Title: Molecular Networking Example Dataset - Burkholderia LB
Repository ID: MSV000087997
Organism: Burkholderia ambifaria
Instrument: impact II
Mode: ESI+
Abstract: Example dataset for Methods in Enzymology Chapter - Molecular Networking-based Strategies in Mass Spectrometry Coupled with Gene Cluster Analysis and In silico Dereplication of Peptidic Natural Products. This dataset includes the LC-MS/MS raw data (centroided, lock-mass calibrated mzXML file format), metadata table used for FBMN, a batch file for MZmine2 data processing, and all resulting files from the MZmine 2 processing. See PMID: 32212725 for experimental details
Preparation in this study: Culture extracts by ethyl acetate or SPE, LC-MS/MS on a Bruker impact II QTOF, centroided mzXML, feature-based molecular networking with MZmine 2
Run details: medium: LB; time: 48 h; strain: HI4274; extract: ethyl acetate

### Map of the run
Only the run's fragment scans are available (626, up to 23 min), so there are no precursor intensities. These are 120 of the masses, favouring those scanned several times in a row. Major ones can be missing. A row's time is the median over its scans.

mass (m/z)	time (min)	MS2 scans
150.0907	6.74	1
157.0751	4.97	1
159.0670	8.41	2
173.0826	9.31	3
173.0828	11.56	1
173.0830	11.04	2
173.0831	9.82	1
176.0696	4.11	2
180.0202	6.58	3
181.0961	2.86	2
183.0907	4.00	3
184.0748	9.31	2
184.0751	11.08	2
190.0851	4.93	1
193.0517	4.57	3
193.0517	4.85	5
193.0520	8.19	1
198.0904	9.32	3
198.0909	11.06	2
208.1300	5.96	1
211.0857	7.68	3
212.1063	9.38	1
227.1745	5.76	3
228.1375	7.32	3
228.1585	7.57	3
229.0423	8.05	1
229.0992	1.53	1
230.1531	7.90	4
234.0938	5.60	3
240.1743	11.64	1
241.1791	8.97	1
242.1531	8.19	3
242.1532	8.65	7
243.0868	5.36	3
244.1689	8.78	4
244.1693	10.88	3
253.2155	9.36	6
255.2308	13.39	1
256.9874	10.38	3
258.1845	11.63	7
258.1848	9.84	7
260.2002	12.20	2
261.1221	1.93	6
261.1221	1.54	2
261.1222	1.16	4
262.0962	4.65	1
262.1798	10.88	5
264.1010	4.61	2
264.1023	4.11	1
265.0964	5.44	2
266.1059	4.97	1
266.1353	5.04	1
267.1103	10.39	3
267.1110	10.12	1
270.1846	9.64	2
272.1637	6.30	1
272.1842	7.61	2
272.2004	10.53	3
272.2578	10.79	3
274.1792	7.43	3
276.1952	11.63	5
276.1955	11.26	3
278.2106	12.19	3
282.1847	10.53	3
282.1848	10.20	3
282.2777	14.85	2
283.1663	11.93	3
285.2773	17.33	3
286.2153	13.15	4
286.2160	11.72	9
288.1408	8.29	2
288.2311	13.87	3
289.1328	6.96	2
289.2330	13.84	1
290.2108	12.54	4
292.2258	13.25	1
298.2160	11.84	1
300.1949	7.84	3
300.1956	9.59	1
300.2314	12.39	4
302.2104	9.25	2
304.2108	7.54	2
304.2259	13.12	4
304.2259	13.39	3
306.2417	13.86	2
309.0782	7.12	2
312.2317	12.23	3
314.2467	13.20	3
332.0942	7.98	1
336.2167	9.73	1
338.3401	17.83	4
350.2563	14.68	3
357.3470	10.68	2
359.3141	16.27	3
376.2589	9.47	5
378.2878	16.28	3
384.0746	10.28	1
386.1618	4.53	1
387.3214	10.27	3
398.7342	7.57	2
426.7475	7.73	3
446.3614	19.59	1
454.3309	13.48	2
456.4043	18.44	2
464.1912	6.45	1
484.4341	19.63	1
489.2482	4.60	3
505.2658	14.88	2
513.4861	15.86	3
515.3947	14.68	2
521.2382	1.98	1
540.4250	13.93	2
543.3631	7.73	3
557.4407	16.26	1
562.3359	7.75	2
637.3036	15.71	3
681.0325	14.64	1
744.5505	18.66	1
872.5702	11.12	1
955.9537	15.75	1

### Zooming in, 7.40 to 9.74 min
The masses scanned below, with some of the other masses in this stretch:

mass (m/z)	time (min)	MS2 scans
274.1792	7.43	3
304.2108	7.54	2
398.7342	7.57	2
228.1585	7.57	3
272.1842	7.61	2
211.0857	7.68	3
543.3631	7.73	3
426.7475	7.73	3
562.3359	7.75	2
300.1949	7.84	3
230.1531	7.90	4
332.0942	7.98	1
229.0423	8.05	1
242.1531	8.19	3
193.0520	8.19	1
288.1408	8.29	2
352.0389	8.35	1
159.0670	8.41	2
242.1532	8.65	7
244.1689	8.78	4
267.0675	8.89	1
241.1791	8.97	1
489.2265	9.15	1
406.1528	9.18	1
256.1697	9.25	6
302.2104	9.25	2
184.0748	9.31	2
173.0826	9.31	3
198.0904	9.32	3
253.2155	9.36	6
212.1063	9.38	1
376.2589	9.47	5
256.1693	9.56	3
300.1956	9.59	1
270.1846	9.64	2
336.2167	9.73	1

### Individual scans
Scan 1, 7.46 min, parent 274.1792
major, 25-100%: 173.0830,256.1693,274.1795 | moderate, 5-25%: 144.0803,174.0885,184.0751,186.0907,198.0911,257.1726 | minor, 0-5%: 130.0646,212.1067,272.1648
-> C17H24NO2+; most likely C17H23NO2 as [M+H]+. No structure assigned.
Candidates for C17H23NO2 [M+H]+, with the chance of each:
- Cc1c(CCCCCCCO)[nH]c2ccccc2c1=O (in silico) 0.10
- Cc1c(CCCCCC(C)O)[nH]c2ccccc2c1=O (in silico) 0.03
- none of these 0.87
Fragment ions:
- 144.0803: C10H10N+
- 173.0830: C11H11NO+•
- 186.0907: C12H12NO+ (C5H12O lost)
- 256.1693: C17H22NO+ (H2O lost)
- 274.1795: precursor

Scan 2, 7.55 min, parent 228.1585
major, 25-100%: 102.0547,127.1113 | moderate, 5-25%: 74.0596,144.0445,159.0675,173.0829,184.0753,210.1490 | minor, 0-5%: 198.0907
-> Tentatively C8-homoserine lactone, CCCCCCCC(=O)NC1CCOC1=O (C12H21NO3, [M+H]+).
Candidates for C12H21NO3 [M+H]+, with the chance of each:
- C8-homoserine lactone, CCCCCCCC(=O)NC1CCOC1=O 0.63
- CCCCC(C)CC(=O)NC1CCOC1=O (in silico) 0.03
- none of these 0.34
Fragment ions:
- 74.0596: C3H8NO+
- 102.0547: C4H8NO2+
- 127.1113: C8H15O+
- 210.1490: C12H20NO2+ (H2O lost)

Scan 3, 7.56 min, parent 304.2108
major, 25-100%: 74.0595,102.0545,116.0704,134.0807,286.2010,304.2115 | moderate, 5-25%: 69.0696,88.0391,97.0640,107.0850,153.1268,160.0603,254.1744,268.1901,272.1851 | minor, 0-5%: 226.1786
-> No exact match. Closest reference: 3-hydroxypentanoyl homoserine, CCC(O)CC(=O)NC(CCO)C(=O)O ([M+H]+ 220.1179), shifted by +84.0939 (+C6H12). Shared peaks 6, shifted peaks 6. So [M+H]+ of C15H29NO5. Treat the relationship as a lead only.
Fragment ions:
- 74.0595: C3H8NO+
- 88.0391: C3H6NO2+
- 102.0545: C4H8NO2+
- 116.0704: C5H10NO2+
- 134.0807: C5H12NO3+
- 153.1268: C10H17O+
- 160.0603: C6H10NO4+
- 226.1786: C13H24NO2+ (C2H6O3 lost)
- 254.1744: C14H24NO3+
- 268.1901: C15H26NO3+ (2 H2O lost)
- 272.1851: C14H26NO4+ (CH4O lost)
- 286.2010: C15H28NO4+ (H2O lost)
- 304.2115: precursor

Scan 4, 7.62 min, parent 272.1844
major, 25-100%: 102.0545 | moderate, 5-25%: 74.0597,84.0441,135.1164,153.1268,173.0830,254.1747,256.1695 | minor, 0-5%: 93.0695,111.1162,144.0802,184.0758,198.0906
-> Formula C14H25NO4, ion [M+H]+. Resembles 3-hydroxy-C10-homoserine lactone (CCCCCCCC(O)CC(=O)NC1CCOC1=O) but not peak for peak; possibly an isomer.
Fragment ions:
- 84.0441: C4H6NO+
- 93.0695: C7H9+
- 102.0545: C4H8NO2+
- 111.1162: C8H15+
- 135.1164: C10H15+
- 153.1268: C10H17O+
- 254.1747: C14H24NO3+ (H2O lost)

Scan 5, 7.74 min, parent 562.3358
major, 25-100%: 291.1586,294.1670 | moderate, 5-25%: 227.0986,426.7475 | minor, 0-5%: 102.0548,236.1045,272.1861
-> Ranked ion formulas (unconfirmed): C31H48NO8+ 0.23. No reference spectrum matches.

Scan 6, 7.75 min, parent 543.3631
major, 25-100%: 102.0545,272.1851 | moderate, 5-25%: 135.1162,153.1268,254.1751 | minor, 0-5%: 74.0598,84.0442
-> Composition C28H51N2O8+; not identified further.
Fragment ions:
- 74.0598: C3H8NO+
- 102.0545: C4H8NO2+
- 135.1162: C10H15+
- 153.1268: C10H17O+
- 254.1751: C14H24NO3+
- 272.1851: C14H26NO4+

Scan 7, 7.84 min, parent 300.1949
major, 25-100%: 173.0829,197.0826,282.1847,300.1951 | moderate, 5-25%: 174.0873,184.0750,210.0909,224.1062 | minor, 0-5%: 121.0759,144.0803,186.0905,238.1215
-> C19H26NO2+; most likely C19H25NO2 as [M+H]+. No structure assigned.
Candidates for C19H25NO2 [M+H]+, with the chance of each:
- 2-[(E)-1-hydroxynon-2-enyl]-3-methyl-1H-quinolin-4-one, CCCCCCC=CC(O)c1[nH]c2ccccc2c(=O)c1C 0.06
- CCCCCC(O)C=CCc1[nH]c2ccccc2c(=O)c1C (in silico) 0.06
- none of these 0.88
Fragment ions:
- 173.0829: C11H11NO+•
- 184.0750: C12H10NO+
- 186.0905: C12H12NO+
- 197.0826: C13H11NO+•
- 282.1847: C19H24NO+ (H2O lost)
- 300.1951: precursor

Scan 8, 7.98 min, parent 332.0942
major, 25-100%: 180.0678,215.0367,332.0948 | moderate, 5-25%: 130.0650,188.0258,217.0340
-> C20H15ClN3+; most likely C20H14ClN3 as [M+H]+. No structure assigned.
Candidates for C20H14ClN3 [M+H]+, with the chance of each:
- Clc1ccc2c(c1)[nH]c1c(Cc3c[nH]c4ccccc34)nccc12 (in silico) 0.09
- Clc1ccc2[nH]c3c(Cc4c[nH]c5ccccc45)nccc3c2c1 (in silico) 0.09
- 5-chloro-3-[4-(1H-indol-3-yl)-1H-pyrrol-3-yl]-1H-indole, Clc1ccc2[nH]cc(-c3c[nH]cc3-c3c[nH]c4ccccc34)c2c1 0.03
- none of these 0.79
Fragment ions:
- 130.0650: C9H8N+
- 180.0678: C12H8N2+•
- 188.0258: C11H7ClN+
- 215.0367: C12H8ClN2+
- 332.0948: precursor

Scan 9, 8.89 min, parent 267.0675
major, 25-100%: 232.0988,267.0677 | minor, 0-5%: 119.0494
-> C16H12ClN2+; most likely C16H11ClN2 as [M+H]+. No structure assigned.
Fragment ions:
- 232.0988: C16H12N2+•
- 267.0677: precursor

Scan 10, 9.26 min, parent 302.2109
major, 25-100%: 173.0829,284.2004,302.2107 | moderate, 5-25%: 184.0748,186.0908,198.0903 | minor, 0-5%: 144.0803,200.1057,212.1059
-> C19H28NO2+; most likely C19H27NO2 as [M+H]+. No structure assigned.
Candidates for C19H27NO2 [M+H]+, with the chance of each:
- CCCCCCCCCc1c(C)c(O)c2ccccc2[n+]1[O-] 0.26
- Cc1c(CCCCCCCCCO)[nH]c2ccccc2c1=O (in silico) 0.04
- none of these 0.70
Fragment ions:
- 144.0803: C10H10N+
- 173.0829: C11H11NO+•
- 186.0908: C12H12NO+
- 284.2004: C19H26NO+ (H2O lost)
- 302.2107: precursor

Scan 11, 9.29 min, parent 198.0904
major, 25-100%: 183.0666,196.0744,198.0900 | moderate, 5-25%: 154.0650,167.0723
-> C13H12NO+; most likely C13H11NO as [M+H]+. No structure assigned.
Fragment ions:
- 154.0650: C11H8N+ (C2H4O lost)
- 167.0723: C12H9N+•
- 183.0666: C12H9NO+•
- 198.0900: precursor

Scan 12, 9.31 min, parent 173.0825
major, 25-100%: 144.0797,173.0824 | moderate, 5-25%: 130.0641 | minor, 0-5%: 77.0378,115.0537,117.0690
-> By mass alone: 144.0797 C10H10N+, 130.0641 C9H8N+. No confident formula. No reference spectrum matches.

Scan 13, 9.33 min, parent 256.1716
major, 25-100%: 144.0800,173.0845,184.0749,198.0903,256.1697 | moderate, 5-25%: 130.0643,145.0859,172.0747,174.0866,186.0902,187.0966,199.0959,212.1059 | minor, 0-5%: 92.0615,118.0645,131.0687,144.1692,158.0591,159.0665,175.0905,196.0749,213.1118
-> No confident formula. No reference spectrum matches.

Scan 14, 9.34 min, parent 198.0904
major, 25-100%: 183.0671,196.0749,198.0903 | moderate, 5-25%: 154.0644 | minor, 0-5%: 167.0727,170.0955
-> Composition C13H12NO+; not identified further.
Fragment ions:
- 154.0644: C11H8N+ (C2H4O lost)
- 170.0955: C12H12N+ (CO lost)
- 183.0671: C12H9NO+•
- 198.0903: precursor

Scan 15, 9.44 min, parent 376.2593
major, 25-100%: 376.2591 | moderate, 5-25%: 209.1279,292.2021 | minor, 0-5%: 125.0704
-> Tentatively CC(C)(C)C(=O)Nc1cc(NC(=O)C(C)(C)C)cc(NC(=O)C(C)(C)C)c1 (C21H33N3O3, [M+H]+).
Candidates for C21H33N3O3 [M+H]+, with the chance of each:
- CC(C)(C)C(=O)Nc1cc(NC(=O)C(C)(C)C)cc(NC(=O)C(C)(C)C)c1 0.53
- N-[3,5-bis(3-methylbutanoylamino)phenyl]-3-methylbutanamide, CC(C)CC(=O)Nc1cc(NC(=O)CC(C)C)cc(NC(=O)CC(C)C)c1 0.12
- none of these 0.35
Fragment ions:
- 125.0704: C6H9N2O+
- 209.1279: C11H17N2O2+
- 292.2021: C16H26N3O2+ (C5H8O lost)
- 376.2591: precursor

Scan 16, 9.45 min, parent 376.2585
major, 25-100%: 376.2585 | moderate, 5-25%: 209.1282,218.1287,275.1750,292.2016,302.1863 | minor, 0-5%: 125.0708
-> Tentatively CC(C)(C)C(=O)Nc1cc(NC(=O)C(C)(C)C)cc(NC(=O)C(C)(C)C)c1 (C21H33N3O3, [M+H]+).
Candidates for C21H33N3O3 [M+H]+, with the chance of each:
- CC(C)(C)C(=O)Nc1cc(NC(=O)C(C)(C)C)cc(NC(=O)C(C)(C)C)c1 0.68
- none of these 0.32
Fragment ions:
- 125.0708: C6H9N2O+
- 209.1282: C11H17N2O2+
- 218.1287: C12H16N3O+
- 275.1750: C16H23N2O2+
- 292.2016: C16H26N3O2+ (C5H8O lost)
- 302.1863: C17H24N3O2+ (C4H10O lost)
- 376.2585: precursor

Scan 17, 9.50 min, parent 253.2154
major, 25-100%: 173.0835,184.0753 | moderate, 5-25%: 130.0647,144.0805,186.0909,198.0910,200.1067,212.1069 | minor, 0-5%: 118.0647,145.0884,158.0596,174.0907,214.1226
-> No confident formula. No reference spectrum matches.

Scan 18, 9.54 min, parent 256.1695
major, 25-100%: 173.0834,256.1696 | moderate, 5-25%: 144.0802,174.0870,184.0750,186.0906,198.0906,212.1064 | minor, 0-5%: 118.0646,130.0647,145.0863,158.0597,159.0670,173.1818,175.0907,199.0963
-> Ranked ion formulas (unconfirmed): C17H22NO+ 0.79. If right, neutral C17H21NO, [M+H]+. If C17H22NO+: assigned ions: 212.1064 C14H14NO+, 198.0906 C13H12NO+, 186.0906 C12H12NO+, 184.0750 C12H10NO+, 144.0802 C10H10N+, 130.0647 C9H8N+. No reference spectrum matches.

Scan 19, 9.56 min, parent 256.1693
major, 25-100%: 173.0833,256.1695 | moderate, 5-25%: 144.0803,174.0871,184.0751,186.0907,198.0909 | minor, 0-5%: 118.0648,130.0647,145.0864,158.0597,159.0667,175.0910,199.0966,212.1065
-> Ranked ion formulas (unconfirmed): C17H22NO+ 0.89. If right, neutral C17H21NO, [M+H]+. If C17H22NO+: peaks explained: 212.1065 C14H14NO+, 198.0909 C13H12NO+, 186.0907 C12H12NO+, 184.0751 C12H10NO+, 144.0803 C10H10N+, 130.0647 C9H8N+. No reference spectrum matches.

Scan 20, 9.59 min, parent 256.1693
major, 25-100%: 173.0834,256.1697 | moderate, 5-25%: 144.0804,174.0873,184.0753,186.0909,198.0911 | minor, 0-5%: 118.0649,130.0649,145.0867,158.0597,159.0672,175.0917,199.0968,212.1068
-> Ranked ion formulas (unconfirmed): C17H22NO+ 0.92. If right, neutral C17H21NO, [M+H]+. If C17H22NO+: assigned product ions: 212.1068 C14H14NO+, 198.0911 C13H12NO+, 186.0909 C12H12NO+, 184.0753 C12H10NO+, 144.0804 C10H10N+, 130.0649 C9H8N+. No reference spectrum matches.

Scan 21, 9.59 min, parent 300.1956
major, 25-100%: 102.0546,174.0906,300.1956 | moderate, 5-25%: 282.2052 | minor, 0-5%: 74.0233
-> C19H26NO2+; most likely C19H25NO2 as [M+H]+. No structure assigned. This scan alone may not settle the call.
Fragment ions:
- 74.0233: C2H4NO2+
- 102.0546: C4H8NO2+
- 174.0906: C11H12NO+
- 300.1956: precursor

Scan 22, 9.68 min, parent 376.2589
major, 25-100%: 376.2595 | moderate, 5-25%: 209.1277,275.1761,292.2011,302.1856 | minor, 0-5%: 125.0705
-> Likely CC(C)(C)C(=O)Nc1cc(NC(=O)C(C)(C)C)cc(NC(=O)C(C)(C)C)c1 (C21H33N3O3, [M+H]+).
Candidates for C21H33N3O3 [M+H]+, with the chance of each:
- CC(C)(C)C(=O)Nc1cc(NC(=O)C(C)(C)C)cc(NC(=O)C(C)(C)C)c1 0.71
- none of these 0.29
Fragment ions:
- 125.0705: C6H9N2O+
- 209.1277: C11H17N2O2+
- 275.1761: C16H23N2O2+ (*c1cc(NC(=O)C(C)(C)C)cc(NC(=O)C(C)(C)C)c1)
- 292.2011: C16H26N3O2+ (*Nc1cc(NC(=O)C(C)(C)C)cc(NC(=O)C(C)(C)C)c1)
- 302.1856: C17H24N3O2+ (C4H10O lost)
- 376.2595: precursor

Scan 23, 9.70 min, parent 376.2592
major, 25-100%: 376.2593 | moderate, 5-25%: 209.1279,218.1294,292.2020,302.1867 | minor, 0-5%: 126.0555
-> Tentatively CC(C)(C)C(=O)Nc1cc(NC(=O)C(C)(C)C)cc(NC(=O)C(C)(C)C)c1 (C21H33N3O3, [M+H]+).
Candidates for C21H33N3O3 [M+H]+, with the chance of each:
- CC(C)(C)C(=O)Nc1cc(NC(=O)C(C)(C)C)cc(NC(=O)C(C)(C)C)c1 0.68
- N-[3,5-bis(2-methylbutanoylamino)phenyl]-2-methylbutanamide, CCC(C)C(=O)Nc1cc(NC(=O)C(C)CC)cc(NC(=O)C(C)CC)c1 0.06
- N-[3,5-bis(3-methylbutanoylamino)phenyl]-3-methylbutanamide, CC(C)CC(=O)Nc1cc(NC(=O)CC(C)C)cc(NC(=O)CC(C)C)c1 0.03
- none of these 0.23
Fragment ions:
- 126.0555: C6H8NO2+
- 209.1279: C11H17N2O2+
- 292.2020: C16H26N3O2+ (C5H8O lost)
- 376.2593: precursor

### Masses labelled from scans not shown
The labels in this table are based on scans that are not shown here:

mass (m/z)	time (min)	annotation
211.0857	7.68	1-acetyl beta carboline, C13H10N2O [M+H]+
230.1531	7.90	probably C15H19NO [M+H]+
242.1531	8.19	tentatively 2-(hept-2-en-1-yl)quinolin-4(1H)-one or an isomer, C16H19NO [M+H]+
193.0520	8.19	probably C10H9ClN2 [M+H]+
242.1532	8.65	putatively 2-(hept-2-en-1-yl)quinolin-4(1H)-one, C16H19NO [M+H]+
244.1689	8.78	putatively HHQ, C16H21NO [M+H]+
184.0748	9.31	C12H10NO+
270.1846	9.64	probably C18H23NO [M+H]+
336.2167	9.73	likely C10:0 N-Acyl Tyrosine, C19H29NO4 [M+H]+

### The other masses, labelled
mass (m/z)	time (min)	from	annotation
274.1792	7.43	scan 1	probably C17H23NO2 [M+H]+
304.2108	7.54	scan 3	probably C15H29NO5 [M+H]+
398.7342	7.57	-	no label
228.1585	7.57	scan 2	tentatively C8-homoserine lactone, C12H21NO3 [M+H]+
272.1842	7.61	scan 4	tentatively 3-hydroxy-C10-homoserine lactone or an isomer, C14H25NO4 [M+H]+
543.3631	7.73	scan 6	C28H51N2O8+
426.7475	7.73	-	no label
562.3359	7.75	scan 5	no label
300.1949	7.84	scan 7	probably C19H25NO2 [M+H]+
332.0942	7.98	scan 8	probably C20H14ClN3 [M+H]+
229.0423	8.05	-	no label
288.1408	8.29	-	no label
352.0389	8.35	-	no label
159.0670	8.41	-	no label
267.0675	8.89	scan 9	probably C16H11ClN2 [M+H]+
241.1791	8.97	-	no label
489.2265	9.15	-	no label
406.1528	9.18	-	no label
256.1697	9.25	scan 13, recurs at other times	no label (perhaps background, or a peak's tail)
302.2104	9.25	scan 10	probably C19H27NO2 [M+H]+
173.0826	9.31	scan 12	no label
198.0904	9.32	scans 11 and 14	probably C13H11NO [M+H]+
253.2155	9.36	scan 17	no label
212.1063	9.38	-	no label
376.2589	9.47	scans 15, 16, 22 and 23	likely CC(C)(C)C(=O)Nc1cc(NC(=O)C(C)(C)C)cc(NC(=O)C(C)(C)C)c1, C21H33N3O3 [M+H]+, usually a lab contaminant
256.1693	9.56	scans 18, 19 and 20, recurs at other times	no label (perhaps background, or a peak's tail)
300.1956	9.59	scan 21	probably C19H25NO2 [M+H]+